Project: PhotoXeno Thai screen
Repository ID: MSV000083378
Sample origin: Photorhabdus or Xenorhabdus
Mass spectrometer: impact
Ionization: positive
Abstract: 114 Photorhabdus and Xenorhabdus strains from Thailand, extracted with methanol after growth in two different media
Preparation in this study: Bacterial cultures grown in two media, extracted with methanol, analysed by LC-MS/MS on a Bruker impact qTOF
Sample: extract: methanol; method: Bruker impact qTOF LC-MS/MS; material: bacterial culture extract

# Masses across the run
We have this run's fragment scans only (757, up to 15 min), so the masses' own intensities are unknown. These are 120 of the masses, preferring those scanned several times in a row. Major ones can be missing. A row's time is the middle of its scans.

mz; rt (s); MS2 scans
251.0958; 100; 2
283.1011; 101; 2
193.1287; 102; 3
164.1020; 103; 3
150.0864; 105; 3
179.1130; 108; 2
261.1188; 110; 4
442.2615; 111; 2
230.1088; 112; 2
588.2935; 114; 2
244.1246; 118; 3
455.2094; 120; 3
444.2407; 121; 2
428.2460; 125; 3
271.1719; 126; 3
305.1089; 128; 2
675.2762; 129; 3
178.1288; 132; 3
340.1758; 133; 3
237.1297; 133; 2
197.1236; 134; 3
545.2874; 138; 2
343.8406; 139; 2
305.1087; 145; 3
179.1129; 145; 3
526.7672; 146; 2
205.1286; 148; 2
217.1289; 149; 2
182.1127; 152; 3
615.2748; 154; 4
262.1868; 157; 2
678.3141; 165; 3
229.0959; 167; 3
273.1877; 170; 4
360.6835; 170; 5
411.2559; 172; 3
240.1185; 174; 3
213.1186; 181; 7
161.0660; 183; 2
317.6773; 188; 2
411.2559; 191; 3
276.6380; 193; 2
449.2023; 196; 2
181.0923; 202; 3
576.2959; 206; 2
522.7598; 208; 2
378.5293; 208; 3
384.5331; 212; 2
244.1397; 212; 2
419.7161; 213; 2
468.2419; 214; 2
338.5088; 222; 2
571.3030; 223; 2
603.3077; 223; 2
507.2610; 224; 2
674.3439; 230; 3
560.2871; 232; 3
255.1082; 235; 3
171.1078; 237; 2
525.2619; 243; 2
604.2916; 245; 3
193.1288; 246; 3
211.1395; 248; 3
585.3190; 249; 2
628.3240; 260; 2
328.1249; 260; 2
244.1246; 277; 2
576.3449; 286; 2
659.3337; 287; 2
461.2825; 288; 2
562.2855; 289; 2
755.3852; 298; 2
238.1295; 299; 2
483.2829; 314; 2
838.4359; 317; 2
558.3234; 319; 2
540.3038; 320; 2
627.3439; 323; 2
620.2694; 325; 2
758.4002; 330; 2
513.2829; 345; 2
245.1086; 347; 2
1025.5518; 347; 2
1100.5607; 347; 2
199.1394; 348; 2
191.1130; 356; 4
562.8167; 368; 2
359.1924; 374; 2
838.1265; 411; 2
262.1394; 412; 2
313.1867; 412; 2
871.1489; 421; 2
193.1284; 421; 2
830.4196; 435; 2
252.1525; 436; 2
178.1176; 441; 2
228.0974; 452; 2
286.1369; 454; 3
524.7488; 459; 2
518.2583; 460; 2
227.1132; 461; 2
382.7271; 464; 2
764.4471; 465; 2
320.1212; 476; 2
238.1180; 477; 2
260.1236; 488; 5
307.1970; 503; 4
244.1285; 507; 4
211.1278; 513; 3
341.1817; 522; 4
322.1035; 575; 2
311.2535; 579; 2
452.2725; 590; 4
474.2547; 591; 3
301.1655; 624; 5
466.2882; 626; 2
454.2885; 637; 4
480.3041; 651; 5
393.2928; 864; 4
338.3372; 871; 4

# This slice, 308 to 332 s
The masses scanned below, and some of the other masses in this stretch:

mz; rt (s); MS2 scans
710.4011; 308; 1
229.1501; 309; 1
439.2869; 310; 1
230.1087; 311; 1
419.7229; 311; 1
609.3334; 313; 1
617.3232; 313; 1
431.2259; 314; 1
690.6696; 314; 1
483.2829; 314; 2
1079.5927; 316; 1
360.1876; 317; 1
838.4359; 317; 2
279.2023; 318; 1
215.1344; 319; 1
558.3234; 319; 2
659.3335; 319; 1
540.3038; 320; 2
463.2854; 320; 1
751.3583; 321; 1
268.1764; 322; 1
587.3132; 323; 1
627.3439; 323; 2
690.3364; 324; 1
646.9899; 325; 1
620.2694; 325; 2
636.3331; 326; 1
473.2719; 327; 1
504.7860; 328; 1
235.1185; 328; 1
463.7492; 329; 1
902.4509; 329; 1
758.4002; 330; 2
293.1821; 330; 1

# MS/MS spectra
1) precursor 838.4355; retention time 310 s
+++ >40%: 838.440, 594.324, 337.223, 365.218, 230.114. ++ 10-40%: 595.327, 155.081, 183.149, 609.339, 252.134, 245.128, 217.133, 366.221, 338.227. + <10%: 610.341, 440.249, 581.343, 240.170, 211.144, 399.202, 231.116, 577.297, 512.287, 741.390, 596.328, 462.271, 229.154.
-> Tentatively CCC(C)C(NC(=O)C1CCCN1C(=O)CNC(=O)C1CCCN1C(=O)C(Cc1ccccc1)NC(=O)C1CCCN1)C(=O)N1CCCC1C(=O)NC(CC(N)=O)C(=O)O or a related isomer (C41H59N9O10, [M+H]+). Likely class: Peptidomimetics.
Assigned peaks:
  m/z 155.081 C7H11N2O2+
  m/z 183.149 C10H19N2O+
  m/z 211.144 C11H19N2O2+
  m/z 217.133 C13H17N2O+
  m/z 229.154 C11H21N2O3+
  m/z 741.390 C36H53N8O9+
  m/z 838.440 precursor

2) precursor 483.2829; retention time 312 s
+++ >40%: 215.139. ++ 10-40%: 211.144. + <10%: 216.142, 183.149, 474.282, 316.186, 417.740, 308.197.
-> Formula candidates: C28H39N2O5+ 0.08. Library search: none.

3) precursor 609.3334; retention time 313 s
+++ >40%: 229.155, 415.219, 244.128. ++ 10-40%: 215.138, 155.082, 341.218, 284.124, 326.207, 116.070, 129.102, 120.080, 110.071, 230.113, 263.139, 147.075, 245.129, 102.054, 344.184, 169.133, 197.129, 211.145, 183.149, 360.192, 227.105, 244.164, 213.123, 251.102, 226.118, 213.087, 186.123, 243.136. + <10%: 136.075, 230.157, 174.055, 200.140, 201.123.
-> Low-mass fragments fit 116.070 C5H10NO2+, 102.054 C4H8NO2+. No confident formula. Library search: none.

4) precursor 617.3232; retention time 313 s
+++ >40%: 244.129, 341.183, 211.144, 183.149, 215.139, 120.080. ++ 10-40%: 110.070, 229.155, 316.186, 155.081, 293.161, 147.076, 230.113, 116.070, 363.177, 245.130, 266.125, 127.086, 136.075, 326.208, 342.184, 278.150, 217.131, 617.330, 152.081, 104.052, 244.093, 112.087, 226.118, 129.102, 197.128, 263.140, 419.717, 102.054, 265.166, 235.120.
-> Low-mass fragments fit 116.070 C5H10NO2+, 102.054 C4H8NO2+. No confident formula. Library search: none.

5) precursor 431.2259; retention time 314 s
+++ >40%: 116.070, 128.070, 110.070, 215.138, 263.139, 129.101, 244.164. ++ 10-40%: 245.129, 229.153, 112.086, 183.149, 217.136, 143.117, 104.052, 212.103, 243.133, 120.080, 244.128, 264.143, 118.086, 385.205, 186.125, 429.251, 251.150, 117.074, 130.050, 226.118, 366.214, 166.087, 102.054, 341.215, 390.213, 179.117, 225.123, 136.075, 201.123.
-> Low-mass fragments fit 118.086 C5H12NO2+, 116.070 C5H10NO2+, 102.054 C4H8NO2+. No confident formula. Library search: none.

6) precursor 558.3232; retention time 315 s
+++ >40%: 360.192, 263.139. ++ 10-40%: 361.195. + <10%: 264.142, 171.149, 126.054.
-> Likely CC(C)C(N)C(=O)NC(C(=O)N1CCCC1C(=O)N1CCCC1C(=O)NC(Cc1ccccc1)C(=O)O)C(C)C or a close isomer (C29H43N5O6, [M+H]+). Likely class: Polypeptides.
Assigned peaks:
  m/z 126.054 C6H8NO2+
  m/z 171.149 C9H19N2O+
  m/z 360.192 C19H26N3O4+

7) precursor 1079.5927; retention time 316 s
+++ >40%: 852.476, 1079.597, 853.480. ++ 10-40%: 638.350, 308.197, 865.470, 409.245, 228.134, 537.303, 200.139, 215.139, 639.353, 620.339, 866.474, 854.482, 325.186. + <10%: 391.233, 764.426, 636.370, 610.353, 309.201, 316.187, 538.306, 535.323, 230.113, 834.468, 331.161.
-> Tentatively CCC(C)C(NC(=O)C(N)CC(N)=O)C(=O)N1CCCC1C(=O)N1CCCC1C(=O)NC(CC(C)C)C(=O)NC(C(=O)NC(CCC(N)=O)C(=O)NC(C(=O)N1CCCC1C(=O)NC(C(=O)O)C(C)C)C(C)O)C(C)O or a related isomer (C49H82N12O15, [M+H]+). Likely class: Polypeptides.
Possible structures for C49H82N12O15 [M+H]+ (probability):
  CCC(C)C(NC(=O)C(N)CC(N)=O)C(=O)N1CCCC1C(=O)N1CCCC1C(=O)NC(CC(C)C)C(=O)NC(C(=O)NC(CCC(N)=O)C(=O)NC(C(=O)N1CCCC1C(=O)NC(C(=O)O)C(C)C)C(C)O)C(C)O 0.23
  not listed 0.77
Assigned peaks:
  m/z 200.139 C9H18N3O2+
  m/z 215.139 C10H19N2O3+
  m/z 1079.597 precursor

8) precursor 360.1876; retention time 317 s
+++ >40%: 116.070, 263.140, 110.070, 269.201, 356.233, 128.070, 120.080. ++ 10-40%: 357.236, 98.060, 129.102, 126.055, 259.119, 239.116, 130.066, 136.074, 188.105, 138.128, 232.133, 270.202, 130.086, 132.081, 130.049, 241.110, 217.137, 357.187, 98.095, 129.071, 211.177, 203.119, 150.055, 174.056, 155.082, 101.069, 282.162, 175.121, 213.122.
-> Low-mass fragments fit 138.128 C9H16N+, 116.070 C5H10NO2+, 101.069 C4H9N2O+, 98.095 C6H12N+. No confident formula. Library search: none.

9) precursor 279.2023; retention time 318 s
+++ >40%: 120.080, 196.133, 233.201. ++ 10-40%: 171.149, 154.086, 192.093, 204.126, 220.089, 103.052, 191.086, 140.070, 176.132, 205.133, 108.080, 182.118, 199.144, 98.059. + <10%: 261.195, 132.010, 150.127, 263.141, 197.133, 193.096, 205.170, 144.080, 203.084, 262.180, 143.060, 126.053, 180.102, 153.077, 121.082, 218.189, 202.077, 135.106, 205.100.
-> Formula candidates: C16H27N2O2+ 0.59. Top candidate: [M+H]+ of C16H26N2O2. If C16H27N2O2+: peaks explained: 262.180 C16H24NO2+, 261.195 C16H25N2O+, 233.201 C15H25N2+, 218.189 C15H24N+, 205.170 C13H21N2+, 205.133 C12H17N2O+, 199.144 C10H19N2O2+, 197.133 C15H17+, 196.133 C11H18NO2+, 182.118 C10H16NO2+, 180.102 C10H14NO2+, 171.149 C9H19N2O+, 154.086 C8H12NO2+, 150.127 C10H16N+, 144.080 C10H10N+, 143.060 C9H7N2+, 140.070 C7H10NO2+, 126.053 C6H8NO2+, 108.080 C7H10N+, 103.052 C8H7+, 98.059 C5H8NO+. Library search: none.

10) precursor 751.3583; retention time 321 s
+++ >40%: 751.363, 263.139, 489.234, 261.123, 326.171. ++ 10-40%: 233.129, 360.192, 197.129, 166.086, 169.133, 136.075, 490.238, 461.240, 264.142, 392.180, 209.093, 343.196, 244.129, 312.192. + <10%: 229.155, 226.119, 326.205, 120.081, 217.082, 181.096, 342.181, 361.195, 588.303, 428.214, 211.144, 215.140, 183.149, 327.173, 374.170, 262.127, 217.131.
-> Likely CC(C)C(NC(=O)C1CCCN1C(=O)C(N)Cc1ccc(O)cc1)C(=O)NC(CCC(=O)O)C(=O)N1CCCC1C(=O)NC(Cc1ccccc1)C(=O)O or a close isomer (C38H50N6O10, [M+H]+). Likely class: Carboxylic acids and derivatives.
Assigned peaks:
  m/z 136.075 C8H10NO+
  m/z 166.086 C9H12NO2+
  m/z 169.133 C9H17N2O+
  m/z 181.096 C9H13N2O2+
  m/z 183.149 C10H19N2O+
  m/z 197.129 C10H17N2O2+
  m/z 217.131 C13H17N2O+
  m/z 226.119 C10H16N3O3+
  m/z 751.363 precursor

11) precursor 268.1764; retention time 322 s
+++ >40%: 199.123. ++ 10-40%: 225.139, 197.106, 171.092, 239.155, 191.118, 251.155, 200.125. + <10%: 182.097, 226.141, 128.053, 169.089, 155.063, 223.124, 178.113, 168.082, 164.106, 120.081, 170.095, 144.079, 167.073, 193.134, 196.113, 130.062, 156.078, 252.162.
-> Formula candidates: C17H22N3+ 0.12. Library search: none.

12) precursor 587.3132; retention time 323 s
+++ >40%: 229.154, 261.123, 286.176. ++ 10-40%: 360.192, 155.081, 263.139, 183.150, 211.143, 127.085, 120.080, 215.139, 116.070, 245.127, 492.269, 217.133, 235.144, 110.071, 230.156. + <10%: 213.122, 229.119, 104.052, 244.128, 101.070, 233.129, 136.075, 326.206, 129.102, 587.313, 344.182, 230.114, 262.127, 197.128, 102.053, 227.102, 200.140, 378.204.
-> C29H43N6O7+; most likely C29H42N6O7 as [M+H]+. No structure assigned. Likely class: Polypeptides. This scan alone may not settle the call.
Assigned peaks:
  m/z 101.070 C4H9N2O+
  m/z 102.053 C4H8NO2+
  m/z 110.071 C5H8N3+
  m/z 116.070 C5H10NO2+
  m/z 127.085 C6H11N2O+
  m/z 129.102 C6H13N2O+
  m/z 136.075 C8H10NO+
  m/z 155.081 C7H11N2O2+
  m/z 183.150 C10H19N2O+
  m/z 197.128 C10H17N2O2+
  m/z 211.143 C11H19N2O2+
  m/z 213.122 C10H17N2O3+
  m/z 215.139 C10H19N2O3+
  m/z 217.133 C13H17N2O+
  m/z 229.154 C11H21N2O3+
  m/z 235.144 C13H19N2O2+
  m/z 244.128 C10H18N3O4+
  m/z 245.127 C14H17N2O2+
  m/z 492.269 C25H38N3O7+
  m/z 587.313 precursor

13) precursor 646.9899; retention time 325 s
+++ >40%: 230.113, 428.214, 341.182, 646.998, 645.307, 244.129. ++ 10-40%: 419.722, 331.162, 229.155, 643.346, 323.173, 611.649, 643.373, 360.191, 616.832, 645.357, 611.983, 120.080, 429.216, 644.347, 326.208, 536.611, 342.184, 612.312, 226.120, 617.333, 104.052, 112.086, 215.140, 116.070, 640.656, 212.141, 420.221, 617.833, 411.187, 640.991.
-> Low-mass fragments fit 116.070 C5H10NO2+. No confident formula. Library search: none.

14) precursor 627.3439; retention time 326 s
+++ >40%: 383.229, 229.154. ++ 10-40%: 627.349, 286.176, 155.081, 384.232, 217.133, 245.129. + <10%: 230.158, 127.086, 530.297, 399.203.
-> Likely Isoleucine, L-prolyl-phenylalanyl-prolylglycyl-prolyl-, CCC(C)C(NC(=O)C1CCCN1C(=O)CNC(=O)C1CCCN1C(=O)C(Cc1ccccc1)NC(=O)C1CCCN1)C(=O)O or a close isomer (C32H46N6O7, [M+H]+). Likely class: Polypeptides.
Assigned peaks:
  m/z 127.086 C6H11N2O+
  m/z 155.081 C7H11N2O2+
  m/z 217.133 C13H17N2O+
  m/z 229.154 C11H21N2O3+
  m/z 399.203 C21H27N4O4+
  m/z 530.297 C27H40N5O6+
  m/z 627.349 precursor

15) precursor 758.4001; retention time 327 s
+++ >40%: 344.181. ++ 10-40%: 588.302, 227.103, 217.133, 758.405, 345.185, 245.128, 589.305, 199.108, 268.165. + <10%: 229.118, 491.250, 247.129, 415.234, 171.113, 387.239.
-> C37H56N7O10+; most likely C37H55N7O10 as [M+H]+. No structure assigned. Likely class: Carboxylic acids and derivatives.
Possible structures for C37H55N7O10 [M+H]+ (probability):
  CC(NC(=O)C(N)C(C)C)C(=O)N1CCCC1C(=O)NC(Cc1ccccc1)C(=O)N1CCCC1C(=O)NC(CCC(=O)O)C(=O)NC(C(=O)O)C(C)C (in silico) 0.22
  not listed 0.78
Assigned peaks:
  m/z 171.113 C8H15N2O2+
  m/z 199.108 C9H15N2O3+
  m/z 217.133 C13H17N2O+
  m/z 758.405 precursor

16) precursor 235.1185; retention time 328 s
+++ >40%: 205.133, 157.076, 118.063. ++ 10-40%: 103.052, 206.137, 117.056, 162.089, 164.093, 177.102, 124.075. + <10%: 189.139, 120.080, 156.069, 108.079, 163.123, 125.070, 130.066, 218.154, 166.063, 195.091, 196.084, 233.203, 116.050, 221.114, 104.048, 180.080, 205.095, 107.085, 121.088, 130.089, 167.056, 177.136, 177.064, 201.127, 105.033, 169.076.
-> Ion formula probably C16H15N2+. This scan alone may not settle the call.

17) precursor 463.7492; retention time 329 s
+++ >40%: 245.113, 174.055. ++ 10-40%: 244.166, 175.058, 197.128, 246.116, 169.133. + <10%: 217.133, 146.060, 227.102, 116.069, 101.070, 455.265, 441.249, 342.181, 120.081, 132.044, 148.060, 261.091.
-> Low-mass fragments fit 116.069 C5H10NO2+, 101.070 C4H9N2O+. No confident formula. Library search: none.

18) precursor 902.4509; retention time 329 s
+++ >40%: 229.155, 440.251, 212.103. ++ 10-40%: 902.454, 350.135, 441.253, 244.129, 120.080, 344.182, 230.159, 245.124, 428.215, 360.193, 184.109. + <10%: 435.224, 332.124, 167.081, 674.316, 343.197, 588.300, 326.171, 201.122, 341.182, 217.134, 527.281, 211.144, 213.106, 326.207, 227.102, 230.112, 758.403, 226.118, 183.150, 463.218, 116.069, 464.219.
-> C42H64N9O13+; most likely C42H63N9O13 as [M+H]+. No structure assigned.
Possible structures for C42H63N9O13 [M+H]+ (probability):
  CCC(C)C(NC(=O)C1CCCN1C(=O)C(CC(N)=O)NC(=O)C1CCCN1C(=O)C(NC(=O)C(CC(=O)O)NC(=O)C(CO)NC(=O)C(N)Cc1ccccc1)C(C)CC)C(=O)O 0.14
  not listed 0.86
Assigned peaks:
  m/z 116.069 C5H10NO2+
  m/z 167.081 C8H11N2O2+
  m/z 183.150 C10H19N2O+
  m/z 201.122 C9H17N2O3+
  m/z 211.144 C11H19N2O2+
  m/z 212.103 C9H14N3O3+
  m/z 217.134 C13H17N2O+
  m/z 226.118 C10H16N3O3+
  m/z 902.454 precursor

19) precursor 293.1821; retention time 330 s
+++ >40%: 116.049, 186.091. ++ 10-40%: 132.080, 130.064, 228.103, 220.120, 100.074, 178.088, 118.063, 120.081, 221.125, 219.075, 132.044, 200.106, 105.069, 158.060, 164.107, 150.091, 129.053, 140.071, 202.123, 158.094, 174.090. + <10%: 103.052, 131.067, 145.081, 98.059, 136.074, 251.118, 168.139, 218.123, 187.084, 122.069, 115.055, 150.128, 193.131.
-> Low-mass fragments fit 150.128 C10H16N+. Formula candidates: C16H25N2O3+ 0.16. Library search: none.

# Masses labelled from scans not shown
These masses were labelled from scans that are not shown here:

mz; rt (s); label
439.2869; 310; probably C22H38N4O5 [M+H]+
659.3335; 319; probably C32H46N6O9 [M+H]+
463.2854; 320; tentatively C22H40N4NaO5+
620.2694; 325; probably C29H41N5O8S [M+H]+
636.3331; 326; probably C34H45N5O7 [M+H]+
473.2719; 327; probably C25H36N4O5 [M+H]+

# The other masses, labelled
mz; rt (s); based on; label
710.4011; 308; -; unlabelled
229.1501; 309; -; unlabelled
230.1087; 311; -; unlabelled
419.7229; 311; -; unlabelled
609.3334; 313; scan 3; unlabelled
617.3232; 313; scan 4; unlabelled
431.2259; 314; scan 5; unlabelled
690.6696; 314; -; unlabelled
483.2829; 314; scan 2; unlabelled
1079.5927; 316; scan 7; tentatively CCC(C)C(NC(=O)C(N)CC(N)=O)C(=O)N1CCCC1C(=O)N1CCCC1C(=O)NC(CC(C)C)C(=O)NC(C(=O)NC(CCC(N)=O)C(=O)NC(C(=O)N1CCCC1C(=O)NC(C(=O)O)C(C)C)C(C)O)C(C)O or an isomer, C49H82N12O15 [M+H]+
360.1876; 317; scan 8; unlabelled
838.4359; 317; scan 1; tentatively CCC(C)C(NC(=O)C1CCCN1C(=O)CNC(=O)C1CCCN1C(=O)C(Cc1ccccc1)NC(=O)C1CCCN1)C(=O)N1CCCC1C(=O)NC(CC(N)=O)C(=O)O or an isomer, C41H59N9O10 [M+H]+
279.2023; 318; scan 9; unlabelled
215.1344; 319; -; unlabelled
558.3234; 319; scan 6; likely CC(C)C(N)C(=O)NC(C(=O)N1CCCC1C(=O)N1CCCC1C(=O)NC(Cc1ccccc1)C(=O)O)C(C)C or an isomer, C29H43N5O6 [M+H]+
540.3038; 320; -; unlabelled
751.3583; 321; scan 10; likely CC(C)C(NC(=O)C1CCCN1C(=O)C(N)Cc1ccc(O)cc1)C(=O)NC(CCC(=O)O)C(=O)N1CCCC1C(=O)NC(Cc1ccccc1)C(=O)O or an isomer, C38H50N6O10 [M+H]+
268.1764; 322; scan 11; unlabelled
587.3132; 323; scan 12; probably C29H42N6O7 [M+H]+
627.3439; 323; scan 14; likely Isoleucine, L-prolyl-phenylalanyl-prolylglycyl-prolyl- or an isomer, C32H46N6O7 [M+H]+
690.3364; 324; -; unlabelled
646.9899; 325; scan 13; unlabelled
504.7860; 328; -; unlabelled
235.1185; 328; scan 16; tentatively C16H15N2+
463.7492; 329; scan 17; unlabelled
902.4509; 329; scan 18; probably C42H63N9O13 [M+H]+
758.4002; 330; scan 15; probably C37H55N7O10 [M+H]+
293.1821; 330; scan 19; unlabelled